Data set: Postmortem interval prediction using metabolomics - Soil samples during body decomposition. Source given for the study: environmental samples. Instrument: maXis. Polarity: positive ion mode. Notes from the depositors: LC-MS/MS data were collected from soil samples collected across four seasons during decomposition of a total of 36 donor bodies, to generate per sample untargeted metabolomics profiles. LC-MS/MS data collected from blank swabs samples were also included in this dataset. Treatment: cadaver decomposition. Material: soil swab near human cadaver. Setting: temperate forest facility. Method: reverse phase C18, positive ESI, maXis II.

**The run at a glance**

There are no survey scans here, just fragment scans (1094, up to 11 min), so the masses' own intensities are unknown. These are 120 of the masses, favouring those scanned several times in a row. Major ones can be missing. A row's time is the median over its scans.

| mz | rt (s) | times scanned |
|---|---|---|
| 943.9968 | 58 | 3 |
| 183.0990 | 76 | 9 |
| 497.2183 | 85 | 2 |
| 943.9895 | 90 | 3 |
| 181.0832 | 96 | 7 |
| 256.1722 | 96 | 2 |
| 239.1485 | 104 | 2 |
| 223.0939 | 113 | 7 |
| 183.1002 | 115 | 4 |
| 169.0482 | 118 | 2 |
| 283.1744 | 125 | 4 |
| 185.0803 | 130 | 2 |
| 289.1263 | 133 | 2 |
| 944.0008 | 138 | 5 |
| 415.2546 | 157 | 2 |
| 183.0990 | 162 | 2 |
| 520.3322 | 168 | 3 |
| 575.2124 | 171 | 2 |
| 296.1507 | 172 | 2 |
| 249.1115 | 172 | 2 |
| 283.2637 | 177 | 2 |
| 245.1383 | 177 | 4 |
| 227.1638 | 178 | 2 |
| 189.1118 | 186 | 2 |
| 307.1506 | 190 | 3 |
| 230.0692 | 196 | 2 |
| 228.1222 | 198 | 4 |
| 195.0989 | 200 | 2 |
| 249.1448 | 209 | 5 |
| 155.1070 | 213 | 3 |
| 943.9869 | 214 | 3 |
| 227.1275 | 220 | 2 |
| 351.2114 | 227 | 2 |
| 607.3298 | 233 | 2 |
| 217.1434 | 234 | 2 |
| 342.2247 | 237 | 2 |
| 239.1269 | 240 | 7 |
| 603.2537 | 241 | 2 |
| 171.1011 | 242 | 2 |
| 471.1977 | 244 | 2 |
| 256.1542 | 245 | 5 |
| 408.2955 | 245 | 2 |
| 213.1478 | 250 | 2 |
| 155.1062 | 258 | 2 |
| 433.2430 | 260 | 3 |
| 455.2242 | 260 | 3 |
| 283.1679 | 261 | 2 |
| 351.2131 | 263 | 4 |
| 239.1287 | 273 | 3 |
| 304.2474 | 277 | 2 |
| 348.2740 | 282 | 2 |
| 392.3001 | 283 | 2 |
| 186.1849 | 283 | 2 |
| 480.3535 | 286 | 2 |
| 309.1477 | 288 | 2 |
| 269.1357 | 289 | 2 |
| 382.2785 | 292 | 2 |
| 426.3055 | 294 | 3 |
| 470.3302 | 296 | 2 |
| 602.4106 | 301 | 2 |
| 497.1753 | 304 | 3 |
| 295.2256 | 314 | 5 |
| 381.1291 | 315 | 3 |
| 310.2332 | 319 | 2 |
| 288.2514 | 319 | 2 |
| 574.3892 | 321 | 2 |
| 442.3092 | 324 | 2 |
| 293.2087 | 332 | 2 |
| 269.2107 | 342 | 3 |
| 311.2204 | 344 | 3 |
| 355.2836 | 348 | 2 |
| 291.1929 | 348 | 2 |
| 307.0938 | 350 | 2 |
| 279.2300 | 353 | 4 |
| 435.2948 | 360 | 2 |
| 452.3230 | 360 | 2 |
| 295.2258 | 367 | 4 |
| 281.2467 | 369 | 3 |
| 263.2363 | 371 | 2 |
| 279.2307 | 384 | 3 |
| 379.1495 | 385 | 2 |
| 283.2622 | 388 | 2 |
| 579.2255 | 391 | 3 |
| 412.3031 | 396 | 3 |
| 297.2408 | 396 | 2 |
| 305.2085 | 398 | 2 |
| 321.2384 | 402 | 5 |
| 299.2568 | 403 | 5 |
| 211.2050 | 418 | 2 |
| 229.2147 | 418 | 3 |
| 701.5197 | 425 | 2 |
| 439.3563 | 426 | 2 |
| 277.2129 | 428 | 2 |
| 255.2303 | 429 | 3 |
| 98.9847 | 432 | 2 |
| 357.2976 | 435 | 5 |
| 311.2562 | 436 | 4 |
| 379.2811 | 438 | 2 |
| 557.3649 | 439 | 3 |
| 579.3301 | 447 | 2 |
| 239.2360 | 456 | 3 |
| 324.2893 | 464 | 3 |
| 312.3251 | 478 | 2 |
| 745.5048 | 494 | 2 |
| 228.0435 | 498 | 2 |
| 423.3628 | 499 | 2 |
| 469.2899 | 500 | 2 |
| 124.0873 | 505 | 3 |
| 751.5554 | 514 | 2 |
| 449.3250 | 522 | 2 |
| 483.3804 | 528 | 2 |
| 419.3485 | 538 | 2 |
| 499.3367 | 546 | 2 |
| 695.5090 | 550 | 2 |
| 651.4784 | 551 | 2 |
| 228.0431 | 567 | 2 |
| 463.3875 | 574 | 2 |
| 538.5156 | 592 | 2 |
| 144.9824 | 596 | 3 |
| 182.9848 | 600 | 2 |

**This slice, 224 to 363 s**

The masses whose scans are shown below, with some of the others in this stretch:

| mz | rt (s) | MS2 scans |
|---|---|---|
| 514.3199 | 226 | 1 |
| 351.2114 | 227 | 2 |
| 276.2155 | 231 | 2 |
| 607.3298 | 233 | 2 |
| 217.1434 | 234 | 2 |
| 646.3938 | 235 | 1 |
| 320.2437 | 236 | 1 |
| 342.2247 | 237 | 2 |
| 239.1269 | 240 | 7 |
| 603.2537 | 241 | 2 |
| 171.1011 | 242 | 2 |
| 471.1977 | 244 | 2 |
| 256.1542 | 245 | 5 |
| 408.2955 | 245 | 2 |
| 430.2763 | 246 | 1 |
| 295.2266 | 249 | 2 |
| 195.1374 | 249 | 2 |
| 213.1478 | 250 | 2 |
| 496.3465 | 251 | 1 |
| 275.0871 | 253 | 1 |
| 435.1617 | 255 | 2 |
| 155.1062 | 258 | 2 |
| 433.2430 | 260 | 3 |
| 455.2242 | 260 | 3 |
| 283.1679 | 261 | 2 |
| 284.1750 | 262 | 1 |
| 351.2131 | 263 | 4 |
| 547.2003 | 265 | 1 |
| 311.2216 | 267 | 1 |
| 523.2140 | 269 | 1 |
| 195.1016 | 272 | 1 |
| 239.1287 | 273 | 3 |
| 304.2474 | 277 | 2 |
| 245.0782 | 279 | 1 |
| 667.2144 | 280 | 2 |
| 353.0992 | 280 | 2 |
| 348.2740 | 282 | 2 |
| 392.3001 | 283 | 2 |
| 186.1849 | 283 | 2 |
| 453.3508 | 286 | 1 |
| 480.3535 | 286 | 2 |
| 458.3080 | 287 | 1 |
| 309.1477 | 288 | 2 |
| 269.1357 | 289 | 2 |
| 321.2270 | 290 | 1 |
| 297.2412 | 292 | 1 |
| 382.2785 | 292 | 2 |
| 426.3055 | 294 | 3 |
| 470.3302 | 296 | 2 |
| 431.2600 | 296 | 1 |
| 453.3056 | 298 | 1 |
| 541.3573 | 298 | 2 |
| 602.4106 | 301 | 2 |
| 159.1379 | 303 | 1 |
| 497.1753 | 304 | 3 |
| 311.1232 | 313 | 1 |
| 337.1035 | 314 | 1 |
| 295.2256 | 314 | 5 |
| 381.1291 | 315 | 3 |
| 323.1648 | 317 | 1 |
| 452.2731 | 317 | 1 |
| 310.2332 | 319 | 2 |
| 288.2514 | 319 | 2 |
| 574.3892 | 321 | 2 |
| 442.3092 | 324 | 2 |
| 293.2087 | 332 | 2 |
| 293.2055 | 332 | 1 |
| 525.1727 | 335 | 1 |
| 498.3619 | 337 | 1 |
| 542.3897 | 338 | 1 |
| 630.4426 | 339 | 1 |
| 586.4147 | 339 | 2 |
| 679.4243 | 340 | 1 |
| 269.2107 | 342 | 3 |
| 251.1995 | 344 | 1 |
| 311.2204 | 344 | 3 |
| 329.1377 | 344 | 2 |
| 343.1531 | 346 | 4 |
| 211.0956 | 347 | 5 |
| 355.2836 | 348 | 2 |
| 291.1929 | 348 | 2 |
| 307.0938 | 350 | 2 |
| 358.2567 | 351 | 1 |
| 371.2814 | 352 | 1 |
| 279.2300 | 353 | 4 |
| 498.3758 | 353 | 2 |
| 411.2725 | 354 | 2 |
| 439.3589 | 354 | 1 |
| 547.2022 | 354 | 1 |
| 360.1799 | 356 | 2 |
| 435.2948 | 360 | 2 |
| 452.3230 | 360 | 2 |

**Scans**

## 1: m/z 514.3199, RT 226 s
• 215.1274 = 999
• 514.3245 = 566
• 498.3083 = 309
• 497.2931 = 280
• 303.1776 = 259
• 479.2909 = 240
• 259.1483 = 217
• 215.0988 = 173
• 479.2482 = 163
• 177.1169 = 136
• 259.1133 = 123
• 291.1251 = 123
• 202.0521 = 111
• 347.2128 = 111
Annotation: Losses from the precursor: NH3 to 497.2931.

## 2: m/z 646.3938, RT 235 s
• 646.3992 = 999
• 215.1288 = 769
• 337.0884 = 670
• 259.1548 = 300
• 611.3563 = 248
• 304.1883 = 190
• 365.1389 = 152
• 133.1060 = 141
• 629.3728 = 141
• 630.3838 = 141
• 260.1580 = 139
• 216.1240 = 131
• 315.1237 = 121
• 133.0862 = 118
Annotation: Losses from the precursor: NH3 to 629.3728, H2O + NH3 to 611.3563.

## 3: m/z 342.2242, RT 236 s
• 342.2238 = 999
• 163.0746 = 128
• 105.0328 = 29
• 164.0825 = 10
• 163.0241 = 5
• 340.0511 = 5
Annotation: Ion formula probably C18H32NO5+. This scan alone may not settle the call. (p = 0.81).
Peaks: 105.0328: C7H5O+; 163.0746: C10H11O2+; 342.2238: precursor

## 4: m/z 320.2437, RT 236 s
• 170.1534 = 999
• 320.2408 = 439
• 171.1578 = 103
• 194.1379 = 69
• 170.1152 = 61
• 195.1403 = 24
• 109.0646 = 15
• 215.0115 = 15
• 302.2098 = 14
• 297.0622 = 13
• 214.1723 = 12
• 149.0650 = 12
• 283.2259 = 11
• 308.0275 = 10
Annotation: Tentatively N-[2-[2-[2-(2-hydroxyethoxy)ethoxy]ethoxy]ethyl]octanamide, CCCCCCCC(=O)NCCOCCOCCOCCO (C16H33NO5, [M+H]+). (p = 0.59). Class: Carboxylic acids and derivatives.
Peaks: 170.1534: C10H20NO+ (loss of C6H14O4); 194.1379: C8H20NO4+ (loss of C8H14O); 320.2408: precursor
Possible structures for C16H33NO5 [M+H]+ (probability): N-[2-[2-[2-(2-hydroxyethoxy)ethoxy]ethoxy]ethyl]octanamide, CCCCCCCC(=O)NCCOCCOCCOCCO, p=0.59; other, p=0.41

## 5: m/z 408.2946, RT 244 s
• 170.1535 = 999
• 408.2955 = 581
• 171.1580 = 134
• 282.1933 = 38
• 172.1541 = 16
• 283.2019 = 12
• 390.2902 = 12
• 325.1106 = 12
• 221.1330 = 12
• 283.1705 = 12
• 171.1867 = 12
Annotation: Unassigned.

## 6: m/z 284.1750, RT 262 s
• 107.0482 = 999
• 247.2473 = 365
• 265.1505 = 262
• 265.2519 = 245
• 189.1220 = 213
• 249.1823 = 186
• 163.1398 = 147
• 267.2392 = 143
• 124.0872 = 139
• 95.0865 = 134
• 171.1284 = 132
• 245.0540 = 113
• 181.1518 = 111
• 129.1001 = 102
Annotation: Small ions: 95.0865 C7H11+.

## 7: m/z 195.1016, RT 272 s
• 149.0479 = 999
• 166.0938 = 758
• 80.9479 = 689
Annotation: Ion formula probably C11H15O3+. This scan alone may not settle the call.

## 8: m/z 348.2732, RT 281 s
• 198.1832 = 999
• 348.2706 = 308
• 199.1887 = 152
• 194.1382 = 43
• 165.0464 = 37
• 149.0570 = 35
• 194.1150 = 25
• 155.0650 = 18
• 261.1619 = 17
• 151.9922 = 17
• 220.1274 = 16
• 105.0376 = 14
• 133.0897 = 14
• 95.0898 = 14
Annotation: Candidate ion formulas, none certain: C18H38NO5+, score 0.41.

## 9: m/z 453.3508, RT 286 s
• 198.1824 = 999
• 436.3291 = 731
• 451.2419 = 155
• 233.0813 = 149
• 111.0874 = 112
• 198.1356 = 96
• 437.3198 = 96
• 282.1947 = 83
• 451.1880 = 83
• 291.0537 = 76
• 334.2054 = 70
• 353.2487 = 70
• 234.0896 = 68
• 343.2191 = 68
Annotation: Ion formula probably C22H49N2O7+. Another ion of the same compound would help confirm this. Some main peaks are unassigned, so the spectrum may be mixed.

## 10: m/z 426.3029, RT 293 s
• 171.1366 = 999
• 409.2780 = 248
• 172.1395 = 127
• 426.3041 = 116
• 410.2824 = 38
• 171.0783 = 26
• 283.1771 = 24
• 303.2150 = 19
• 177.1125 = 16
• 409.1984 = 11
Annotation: Ion C20H44NO8+, likely [M+NH4]+ of C20H40O8; structure open. (p = 0.99). Class: Fatty Acyls.
Peaks: 171.1366: C10H19O2+; 409.2780: C20H41O8+ (loss of NH3); 426.3041: precursor
Possible structures for C20H40O8 [M+NH4]+ (probability): CCCCCCCC(=O)OCCOCCOCCOCCOCCOCCO, p=0.32; CCCCC(CC)C(=O)OCCOCCOCCOCCOCCOCCO, p=0.26; other, p=0.42

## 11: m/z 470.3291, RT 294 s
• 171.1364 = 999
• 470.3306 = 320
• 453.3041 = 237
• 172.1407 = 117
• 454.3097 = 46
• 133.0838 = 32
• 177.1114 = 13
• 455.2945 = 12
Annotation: Ion C22H48NO9+, likely [M+NH4]+ of C22H44O9; structure open. (p = 0.99). Class: Fatty Acyls.
Peaks: 171.1364: C10H19O2+; 453.3041: C22H45O9+ (loss of NH3); 470.3306: precursor
Possible structures for C22H44O9 [M+NH4]+ (probability): CCCCCCCC(=O)OCCOCCOCCOCCOCCOCCOCCO, p=0.49; CCCCC(CC)C(=O)OCCOCCOCCOCCOCCOCCOCCO, p=0.25; other, p=0.26

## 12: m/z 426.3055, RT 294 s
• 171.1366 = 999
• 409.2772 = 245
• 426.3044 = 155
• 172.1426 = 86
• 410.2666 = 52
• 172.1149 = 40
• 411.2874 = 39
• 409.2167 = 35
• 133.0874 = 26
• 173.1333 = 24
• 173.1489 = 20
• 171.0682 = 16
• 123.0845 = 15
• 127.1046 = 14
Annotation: Ion C20H44NO8+, likely [M+NH4]+ of C20H40O8; structure open. (p = 0.96). Class: Fatty Acyls.
Peaks: 171.1366: C10H19O2+; 409.2772: C20H41O8+ (loss of NH3); 426.3044: precursor
Possible structures for C20H40O8 [M+NH4]+ (probability): CCCCCCCC(=O)OCCOCCOCCOCCOCCOCCO, p=0.32; CCCCC(CC)C(=O)OCCOCCOCCOCCOCCOCCO, p=0.26; other, p=0.42

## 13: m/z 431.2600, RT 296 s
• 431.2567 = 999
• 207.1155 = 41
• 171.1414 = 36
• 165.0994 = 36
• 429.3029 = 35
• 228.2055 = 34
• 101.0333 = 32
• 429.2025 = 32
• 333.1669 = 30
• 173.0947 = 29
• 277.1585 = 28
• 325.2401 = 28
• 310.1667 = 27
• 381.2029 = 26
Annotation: Comes out with scan 10, and together they fit one molecule, C20H40O8, as [M+NH4]+ there and [M+Na]+ here. That would make the ion C20H40NaO8+.

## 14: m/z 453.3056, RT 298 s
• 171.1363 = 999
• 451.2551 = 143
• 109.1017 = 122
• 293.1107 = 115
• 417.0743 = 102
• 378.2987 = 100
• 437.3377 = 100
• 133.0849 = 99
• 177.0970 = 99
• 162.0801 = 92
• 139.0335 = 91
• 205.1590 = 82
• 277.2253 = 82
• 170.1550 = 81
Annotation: Elutes with scan 11, and together they fit one molecule, C22H44O9, as [M+NH4]+ there and [M+H]+ here. So this ion is probably C22H45O9+.
Peaks: 109.1017: C8H13+; 133.0849: C6H13O3+; 171.1363: C10H19O2+; 205.1590: C14H21O+

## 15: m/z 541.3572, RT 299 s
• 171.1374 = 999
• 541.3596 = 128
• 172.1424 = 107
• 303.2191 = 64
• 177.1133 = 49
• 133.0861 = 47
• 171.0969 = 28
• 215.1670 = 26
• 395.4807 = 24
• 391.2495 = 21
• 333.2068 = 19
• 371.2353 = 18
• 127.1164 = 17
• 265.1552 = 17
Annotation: Ion C26H53O11+, likely [M+H]+ of C26H52O11; structure open. (p = 0.96). Class: Fatty Acyls.
Peaks: 133.0861: C6H13O3+; 171.1374: C10H19O2+; 177.1133: C8H17O4+; 303.2191: C16H31O5+; 541.3596: precursor
Possible structures for C26H52O11 [M+H]+ (probability): CCCCCCCC(=O)OCCOCCOCCOCCOCCOCCOCCOCCOCCO, p=0.51; CCCCC(CC)C(=O)OCCOCCOCCOCCOCCOCCOCCOCCOCCO, p=0.14; other, p=0.35

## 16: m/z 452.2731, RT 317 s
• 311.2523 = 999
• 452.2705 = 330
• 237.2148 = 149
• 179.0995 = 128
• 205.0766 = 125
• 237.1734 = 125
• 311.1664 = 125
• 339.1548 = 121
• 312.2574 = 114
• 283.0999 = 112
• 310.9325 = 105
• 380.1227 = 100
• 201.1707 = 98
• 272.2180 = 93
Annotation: Tentatively the lipid LPE 16:1 (C21H42NO7P, [M+H]+). This scan alone may not settle the call. (p = 0.65).
Peaks: 339.1548: C14H28O7P+ (loss of C7H15N)

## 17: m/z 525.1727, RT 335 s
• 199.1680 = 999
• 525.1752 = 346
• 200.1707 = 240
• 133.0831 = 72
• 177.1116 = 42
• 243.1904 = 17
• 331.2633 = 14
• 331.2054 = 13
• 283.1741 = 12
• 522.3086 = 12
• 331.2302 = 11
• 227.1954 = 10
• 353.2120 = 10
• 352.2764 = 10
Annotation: Ion C26H30NaO10+, likely [M+Na]+ of C26H30O10; structure open. Another ion of the same compound would help confirm this. (p = 0.90).
Peaks: 177.1116: C8H17O4+; 199.1680: C12H23O2+; 525.1752: precursor

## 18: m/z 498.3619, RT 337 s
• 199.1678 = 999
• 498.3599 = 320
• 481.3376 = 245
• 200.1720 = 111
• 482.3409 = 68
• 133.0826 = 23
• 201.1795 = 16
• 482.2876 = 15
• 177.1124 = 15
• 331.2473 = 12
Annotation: Tentatively CCCCCCCCCC(=O)OCCOCCOCCOCCOCCOCCOCCO (C24H48O9, [M+NH4]+). (p = 0.70). Class: Fatty Acyls.
Peaks: 199.1678: C12H23O2+; 481.3376: C24H49O9+ (loss of NH3); 498.3599: precursor
Possible structures for C24H48O9 [M+NH4]+ (probability): CCCCCCCCCC(=O)OCCOCCOCCOCCOCCOCCOCCO, p=0.70; other, p=0.30

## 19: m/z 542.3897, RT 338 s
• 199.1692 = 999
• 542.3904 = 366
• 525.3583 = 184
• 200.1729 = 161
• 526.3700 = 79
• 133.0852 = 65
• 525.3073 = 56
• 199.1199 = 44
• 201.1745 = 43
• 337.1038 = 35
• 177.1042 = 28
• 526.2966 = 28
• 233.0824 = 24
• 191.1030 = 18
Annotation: Ion C26H56NO10+, likely [M+NH4]+ of C26H52O10; structure open. (p = 0.95). Class: Fatty Acyls.
Peaks: 133.0852: C6H13O3+; 199.1692: C12H23O2+; 525.3583: C26H53O10+ (loss of NH3); 542.3904: precursor
Possible structures for C26H52O10 [M+NH4]+ (probability): CCCCCCCCCC(=O)OCCOCCOCCOCCOCCOCCOCCOCCO, p=0.46; other, p=0.54

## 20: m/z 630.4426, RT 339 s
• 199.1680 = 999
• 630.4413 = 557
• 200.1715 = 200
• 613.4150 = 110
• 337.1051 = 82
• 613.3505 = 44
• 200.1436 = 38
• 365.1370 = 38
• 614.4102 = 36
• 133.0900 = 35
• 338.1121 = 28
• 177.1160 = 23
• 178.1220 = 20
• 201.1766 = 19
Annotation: Losses from the precursor: NH3 to 613.4150. Candidate ion formulas, none certain: C36H60N3O6+, score 0.16.

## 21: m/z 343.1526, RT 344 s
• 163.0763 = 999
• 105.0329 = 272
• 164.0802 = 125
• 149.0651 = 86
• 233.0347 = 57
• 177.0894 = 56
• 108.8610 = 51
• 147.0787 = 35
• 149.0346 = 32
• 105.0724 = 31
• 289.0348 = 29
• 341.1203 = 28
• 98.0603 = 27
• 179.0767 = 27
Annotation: [M+H]+ of C20H22O5; probably Di(propylene glycol) dibenzoate, CC(COCC(C)OC(=O)c1ccccc1)OC(=O)c1ccccc1 or a near isomer. This scan alone may not settle the call. (p = 0.70).
Peaks: 105.0329: C7H5O+; 163.0763: C10H11O2+ (loss of C10H12O3); 177.0894: C11H13O2+ (loss of C9H10O3)
Possible structures for C20H22O5 [M+H]+ (probability): Di(propylene glycol) dibenzoate, CC(COCC(C)OC(=O)c1ccccc1)OC(=O)c1ccccc1, p=0.48; 3-(3-benzoyloxypropoxy)propyl benzoate, O=C(OCCCOCCCOC(=O)c1ccccc1)c1ccccc1, p=0.07; 2-(2-benzoyloxypropoxy)propyl benzoate, CC(COC(=O)c1ccccc1)OCC(C)OC(=O)c1ccccc1, p=0.06; other, p=0.39

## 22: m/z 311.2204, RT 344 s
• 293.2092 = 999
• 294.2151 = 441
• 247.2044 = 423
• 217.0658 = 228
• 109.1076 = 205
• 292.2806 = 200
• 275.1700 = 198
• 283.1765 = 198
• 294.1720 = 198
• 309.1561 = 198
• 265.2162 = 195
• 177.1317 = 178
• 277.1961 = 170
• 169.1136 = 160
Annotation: Ion formula probably C18H31O4+. Some main peaks are unassigned, so the spectrum may be mixed.

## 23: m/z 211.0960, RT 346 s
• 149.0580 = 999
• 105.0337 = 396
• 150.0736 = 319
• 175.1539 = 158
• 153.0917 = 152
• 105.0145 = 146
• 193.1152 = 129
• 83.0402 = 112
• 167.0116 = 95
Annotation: Likely 2-(2-Hydroxyethoxy)ethyl benzoate, O=C(OCCOCCO)c1ccccc1 (C11H14O4, [M+H]+). (p = 0.77). Class: Benzene and substituted derivatives. This scan alone may not settle the call.
Peaks: 105.0337: C7H5O+ benzoyl; 149.0580: C9H9O2+ (piece *CCOC(=O)c1ccccc1); 153.0917: C9H13O2+ (loss of C2H2O2)
Possible structures for C11H14O4 [M+H]+ (probability): 2-(2-Hydroxyethoxy)ethyl benzoate, O=C(OCCOCCO)c1ccccc1, p=0.77; other, p=0.23

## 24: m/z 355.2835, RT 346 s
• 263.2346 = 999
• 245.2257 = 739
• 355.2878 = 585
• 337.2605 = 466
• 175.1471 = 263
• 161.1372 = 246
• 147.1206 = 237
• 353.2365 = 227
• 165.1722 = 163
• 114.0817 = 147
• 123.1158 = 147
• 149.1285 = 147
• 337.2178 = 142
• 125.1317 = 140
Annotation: Probably MG 18:2, C21H38O4, as [M+H]+.

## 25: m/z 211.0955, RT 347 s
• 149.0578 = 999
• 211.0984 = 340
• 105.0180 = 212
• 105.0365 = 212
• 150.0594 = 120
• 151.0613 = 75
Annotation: Likely 2-(2-Hydroxyethoxy)ethyl benzoate, O=C(OCCOCCO)c1ccccc1 (C11H14O4, [M+H]+). (p = 0.71).
Peaks: 105.0180: C3H5O4+ (loss of C8H10); 149.0578: C9H9O2+ (piece *CCOC(=O)c1ccccc1); 211.0984: precursor
Possible structures for C11H14O4 [M+H]+ (probability): 2-(2-Hydroxyethoxy)ethyl benzoate, O=C(OCCOCCO)c1ccccc1, p=0.71; other, p=0.29

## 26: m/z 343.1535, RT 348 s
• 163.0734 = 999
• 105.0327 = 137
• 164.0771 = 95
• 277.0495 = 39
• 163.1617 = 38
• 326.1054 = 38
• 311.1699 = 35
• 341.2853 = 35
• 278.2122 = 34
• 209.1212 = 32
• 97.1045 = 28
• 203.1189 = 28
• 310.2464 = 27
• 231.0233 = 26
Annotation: [M+H]+ of C20H22O5; probably Di(propylene glycol) dibenzoate, CC(COCC(C)OC(=O)c1ccccc1)OC(=O)c1ccccc1 or a near isomer. This scan alone may not settle the call. (p = 0.70).
Peaks: 105.0327: C7H5O+; 163.0734: C10H11O2+ (loss of C10H12O3)
Possible structures for C20H22O5 [M+H]+ (probability): Di(propylene glycol) dibenzoate, CC(COCC(C)OC(=O)c1ccccc1)OC(=O)c1ccccc1, p=0.47; 2-(2-benzoyloxypropoxy)propyl benzoate, CC(COC(=O)c1ccccc1)OCC(C)OC(=O)c1ccccc1, p=0.10; other, p=0.43

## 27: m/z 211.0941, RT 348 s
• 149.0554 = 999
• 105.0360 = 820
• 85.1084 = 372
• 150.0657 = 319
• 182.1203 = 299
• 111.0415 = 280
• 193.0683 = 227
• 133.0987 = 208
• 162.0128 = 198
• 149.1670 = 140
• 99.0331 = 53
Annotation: The ion is C11H15O4+. This scan alone may not settle the call. Some main peaks are unassigned, so the spectrum may be mixed.

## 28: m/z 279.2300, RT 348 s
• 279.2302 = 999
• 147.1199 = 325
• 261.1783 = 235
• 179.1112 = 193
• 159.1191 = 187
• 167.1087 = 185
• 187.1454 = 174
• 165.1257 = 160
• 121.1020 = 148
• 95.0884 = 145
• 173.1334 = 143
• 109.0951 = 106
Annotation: The ion is C18H31O2+. This scan alone may not settle the call.

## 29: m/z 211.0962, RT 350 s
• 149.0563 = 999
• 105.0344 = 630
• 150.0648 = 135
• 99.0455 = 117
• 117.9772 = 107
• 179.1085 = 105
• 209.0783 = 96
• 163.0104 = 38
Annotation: The ion is C11H15O4+. This scan alone may not settle the call. Some main peaks are unassigned, so the spectrum may be mixed.

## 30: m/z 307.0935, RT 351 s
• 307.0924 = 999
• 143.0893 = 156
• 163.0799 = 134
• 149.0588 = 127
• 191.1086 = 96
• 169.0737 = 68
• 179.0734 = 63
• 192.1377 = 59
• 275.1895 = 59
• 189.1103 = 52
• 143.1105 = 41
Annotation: Ion formula probably C17H16NaO4+. This scan alone may not settle the call.

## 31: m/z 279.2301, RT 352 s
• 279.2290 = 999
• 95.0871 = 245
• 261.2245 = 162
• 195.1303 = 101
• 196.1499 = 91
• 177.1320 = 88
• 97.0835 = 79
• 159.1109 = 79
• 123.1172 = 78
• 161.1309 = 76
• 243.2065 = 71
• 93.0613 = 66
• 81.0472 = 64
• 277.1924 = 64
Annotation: The ion is C18H31O2+.

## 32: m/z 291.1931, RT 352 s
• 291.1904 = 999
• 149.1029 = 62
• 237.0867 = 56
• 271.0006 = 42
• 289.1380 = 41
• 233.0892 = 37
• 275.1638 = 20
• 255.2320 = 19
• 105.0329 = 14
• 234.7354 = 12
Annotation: Ion formula probably C16H28NaO3+. Another ion of the same compound would help confirm this.

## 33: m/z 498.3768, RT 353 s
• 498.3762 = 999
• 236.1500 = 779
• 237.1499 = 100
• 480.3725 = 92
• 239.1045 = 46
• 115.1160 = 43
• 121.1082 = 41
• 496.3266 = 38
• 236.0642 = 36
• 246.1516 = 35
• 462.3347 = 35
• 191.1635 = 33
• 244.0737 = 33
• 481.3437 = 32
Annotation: Ion formula probably C28H52NO6+. (p = 0.63).
Peaks: 191.1635: C10H23O3+; 236.1500: C10H22NO5+; 237.1499: C14H21O3+; 239.1045: C16H15O2+; 246.1516: C15H20NO2+; 480.3725: C28H50NO5+ (loss of H2O); 498.3762: precursor

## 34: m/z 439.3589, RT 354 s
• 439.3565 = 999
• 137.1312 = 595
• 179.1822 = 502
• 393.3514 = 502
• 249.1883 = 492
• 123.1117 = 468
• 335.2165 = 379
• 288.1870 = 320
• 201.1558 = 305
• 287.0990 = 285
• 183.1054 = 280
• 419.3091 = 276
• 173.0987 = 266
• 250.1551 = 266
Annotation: Losses from the precursor: CH2O2 to 393.3514.

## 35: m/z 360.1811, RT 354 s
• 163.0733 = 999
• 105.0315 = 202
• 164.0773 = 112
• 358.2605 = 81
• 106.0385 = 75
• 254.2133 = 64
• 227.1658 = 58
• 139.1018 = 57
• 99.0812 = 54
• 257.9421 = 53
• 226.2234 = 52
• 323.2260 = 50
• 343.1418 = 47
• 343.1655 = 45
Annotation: Ion formula probably C20H26NO5+. This scan alone may not settle the call. Some main peaks are unassigned, so the spectrum may be mixed.

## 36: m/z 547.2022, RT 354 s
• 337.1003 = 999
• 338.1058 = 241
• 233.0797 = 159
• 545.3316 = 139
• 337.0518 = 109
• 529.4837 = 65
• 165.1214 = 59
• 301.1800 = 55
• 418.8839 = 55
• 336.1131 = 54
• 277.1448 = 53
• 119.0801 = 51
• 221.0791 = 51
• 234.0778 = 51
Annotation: Small ions: 165.1214 C6H17N2O3+, 119.0801 C4H11N2O2+.

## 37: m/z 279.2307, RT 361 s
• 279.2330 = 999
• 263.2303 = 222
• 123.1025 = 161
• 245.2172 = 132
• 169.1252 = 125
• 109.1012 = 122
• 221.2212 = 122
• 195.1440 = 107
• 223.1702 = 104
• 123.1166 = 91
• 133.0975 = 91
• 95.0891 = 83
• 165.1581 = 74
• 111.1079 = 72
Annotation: Ion formula probably C18H31O2+. This scan alone may not settle the call.

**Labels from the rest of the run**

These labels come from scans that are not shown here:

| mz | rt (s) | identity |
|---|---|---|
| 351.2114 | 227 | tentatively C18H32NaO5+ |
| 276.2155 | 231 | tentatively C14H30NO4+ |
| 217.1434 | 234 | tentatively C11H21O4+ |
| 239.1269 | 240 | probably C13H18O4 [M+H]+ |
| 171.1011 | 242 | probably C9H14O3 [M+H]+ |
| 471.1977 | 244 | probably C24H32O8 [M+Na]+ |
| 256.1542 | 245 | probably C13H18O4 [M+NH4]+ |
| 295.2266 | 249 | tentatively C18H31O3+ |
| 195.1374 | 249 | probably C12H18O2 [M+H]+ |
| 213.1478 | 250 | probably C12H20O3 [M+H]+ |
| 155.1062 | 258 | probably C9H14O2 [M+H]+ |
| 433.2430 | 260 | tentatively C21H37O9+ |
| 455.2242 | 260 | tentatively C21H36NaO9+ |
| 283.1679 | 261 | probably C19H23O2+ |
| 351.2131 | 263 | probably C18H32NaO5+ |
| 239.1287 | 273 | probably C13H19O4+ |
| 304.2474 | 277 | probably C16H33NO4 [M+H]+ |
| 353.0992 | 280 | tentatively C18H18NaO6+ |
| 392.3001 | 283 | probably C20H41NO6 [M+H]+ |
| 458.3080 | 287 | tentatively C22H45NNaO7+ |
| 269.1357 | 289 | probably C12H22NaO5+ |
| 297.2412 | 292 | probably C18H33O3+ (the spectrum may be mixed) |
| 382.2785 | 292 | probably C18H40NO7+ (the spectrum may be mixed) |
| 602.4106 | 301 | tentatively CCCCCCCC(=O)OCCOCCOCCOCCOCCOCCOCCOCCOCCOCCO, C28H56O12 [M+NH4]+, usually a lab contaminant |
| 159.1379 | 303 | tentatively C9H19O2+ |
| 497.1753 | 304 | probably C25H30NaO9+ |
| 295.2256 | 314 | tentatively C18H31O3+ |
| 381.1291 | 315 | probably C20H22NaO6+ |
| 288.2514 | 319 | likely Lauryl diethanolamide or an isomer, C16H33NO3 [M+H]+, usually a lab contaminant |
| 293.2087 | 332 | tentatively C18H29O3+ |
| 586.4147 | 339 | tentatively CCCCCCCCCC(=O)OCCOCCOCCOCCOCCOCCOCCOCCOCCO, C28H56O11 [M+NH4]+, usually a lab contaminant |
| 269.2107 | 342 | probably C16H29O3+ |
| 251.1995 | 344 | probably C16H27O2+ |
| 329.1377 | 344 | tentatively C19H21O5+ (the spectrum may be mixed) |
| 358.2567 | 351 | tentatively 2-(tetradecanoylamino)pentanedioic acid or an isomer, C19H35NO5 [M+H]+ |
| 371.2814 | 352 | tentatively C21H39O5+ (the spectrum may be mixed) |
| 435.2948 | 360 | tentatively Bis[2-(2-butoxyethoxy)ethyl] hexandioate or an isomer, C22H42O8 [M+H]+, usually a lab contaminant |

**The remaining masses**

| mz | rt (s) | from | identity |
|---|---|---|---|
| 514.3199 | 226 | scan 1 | not assigned |
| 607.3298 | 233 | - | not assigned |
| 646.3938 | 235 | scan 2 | not assigned |
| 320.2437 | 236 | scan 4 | tentatively N-[2-[2-[2-(2-hydroxyethoxy)ethoxy]ethoxy]ethyl]octanamide, C16H33NO5 [M+H]+, usually a lab contaminant |
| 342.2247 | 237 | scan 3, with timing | tentatively C18H32NO5+, though it may just be [M+Na]+ of the molecule that gives 320.2437 (C16H33NO5), usually a lab contaminant |
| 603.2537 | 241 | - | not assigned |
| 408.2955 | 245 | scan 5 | not assigned |
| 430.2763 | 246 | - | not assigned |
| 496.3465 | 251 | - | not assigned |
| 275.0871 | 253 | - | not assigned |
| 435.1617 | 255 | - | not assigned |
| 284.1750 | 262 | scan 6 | not assigned |
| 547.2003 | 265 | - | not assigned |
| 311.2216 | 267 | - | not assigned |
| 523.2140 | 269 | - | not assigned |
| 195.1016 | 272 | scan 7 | tentatively C11H15O3+ |
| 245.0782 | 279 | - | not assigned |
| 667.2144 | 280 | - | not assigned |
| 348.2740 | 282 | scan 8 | not assigned |
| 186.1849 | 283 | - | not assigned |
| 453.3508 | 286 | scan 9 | tentatively C22H49N2O7+ (the spectrum may be mixed) |
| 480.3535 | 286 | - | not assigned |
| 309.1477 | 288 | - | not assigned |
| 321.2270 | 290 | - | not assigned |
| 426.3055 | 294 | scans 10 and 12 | probably C20H40O8 [M+NH4]+ |
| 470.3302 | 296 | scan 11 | probably C22H44O9 [M+NH4]+ |
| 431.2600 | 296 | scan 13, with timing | probably [M+Na]+ of the molecule that gives 426.3055 (C20H40O8) |
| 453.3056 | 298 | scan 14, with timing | probably [M+H]+ of the molecule that gives 470.3302 (C22H44O9) |
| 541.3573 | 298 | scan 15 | probably C26H52O11 [M+H]+ |
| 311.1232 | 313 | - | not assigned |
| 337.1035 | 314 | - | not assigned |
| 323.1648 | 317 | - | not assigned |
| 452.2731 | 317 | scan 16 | tentatively LPE 16:1, C21H42NO7P [M+H]+ |
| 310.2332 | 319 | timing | probably [M+Na]+ of the molecule that gives 288.2514 (likely Lauryl diethanolamide or an isomer), usually a lab contaminant |
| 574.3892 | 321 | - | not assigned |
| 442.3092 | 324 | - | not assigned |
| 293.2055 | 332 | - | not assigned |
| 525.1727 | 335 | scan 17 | probably C26H30O10 [M+Na]+ |
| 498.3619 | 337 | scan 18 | tentatively CCCCCCCCCC(=O)OCCOCCOCCOCCOCCOCCOCCO, C24H48O9 [M+NH4]+, usually a lab contaminant |
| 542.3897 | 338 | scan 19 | probably C26H52O10 [M+NH4]+ |
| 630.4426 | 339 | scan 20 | not assigned |
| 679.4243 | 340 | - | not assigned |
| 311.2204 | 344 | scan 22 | tentatively C18H31O4+ (the spectrum may be mixed) |
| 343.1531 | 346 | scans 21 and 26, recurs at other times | likely Di(propylene glycol) dibenzoate or an isomer, C20H22O5 [M+H]+, usually a lab contaminant (perhaps background, or a peak's tail) |
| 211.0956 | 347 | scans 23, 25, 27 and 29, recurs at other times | likely 2-(2-Hydroxyethoxy)ethyl benzoate, C11H14O4 [M+H]+, usually a lab contaminant (perhaps background, or a peak's tail) |
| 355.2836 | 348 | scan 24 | likely MG 18:2, C21H38O4 [M+H]+ |
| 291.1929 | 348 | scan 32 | tentatively C16H28NaO3+ |
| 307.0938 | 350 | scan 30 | tentatively C17H16NaO4+ |
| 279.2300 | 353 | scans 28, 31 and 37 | probably C18H31O2+ |
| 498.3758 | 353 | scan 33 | tentatively C28H52NO6+ |
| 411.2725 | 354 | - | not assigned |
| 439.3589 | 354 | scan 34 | not assigned |
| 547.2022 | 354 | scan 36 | not assigned |
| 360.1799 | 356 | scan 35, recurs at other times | tentatively C20H26NO5+ (the spectrum may be mixed) (perhaps background, or a peak's tail) |
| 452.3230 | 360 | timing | probably [M+NH4]+ of the molecule that gives 435.2948 (tentatively Bis[2-(2-butoxyethoxy)ethyl] hexandioate or an isomer), usually a lab contaminant |

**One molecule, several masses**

- At 294 s, 2 masses probably come from one molecule, C20H40O8: 426.3055 [M+NH4]+ and 431.2600 [M+Na]+.
- At 296 s, 2 masses probably come from one molecule, C22H44O9: 470.3302 [M+NH4]+ and 453.3056 [M+H]+.
- At 319 s, 2 masses probably come from one molecule, likely Lauryl diethanolamide or an isomer (C16H33NO3), usually a lab contaminant: 288.2514 [M+H]+ and 310.2332 [M+Na]+.
- At 360 s, 2 masses probably come from one molecule, tentatively Bis[2-(2-butoxyethoxy)ethyl] hexandioate or an isomer (C22H42O8), usually a lab contaminant: 435.2948 [M+H]+ and 452.3230 [M+NH4]+.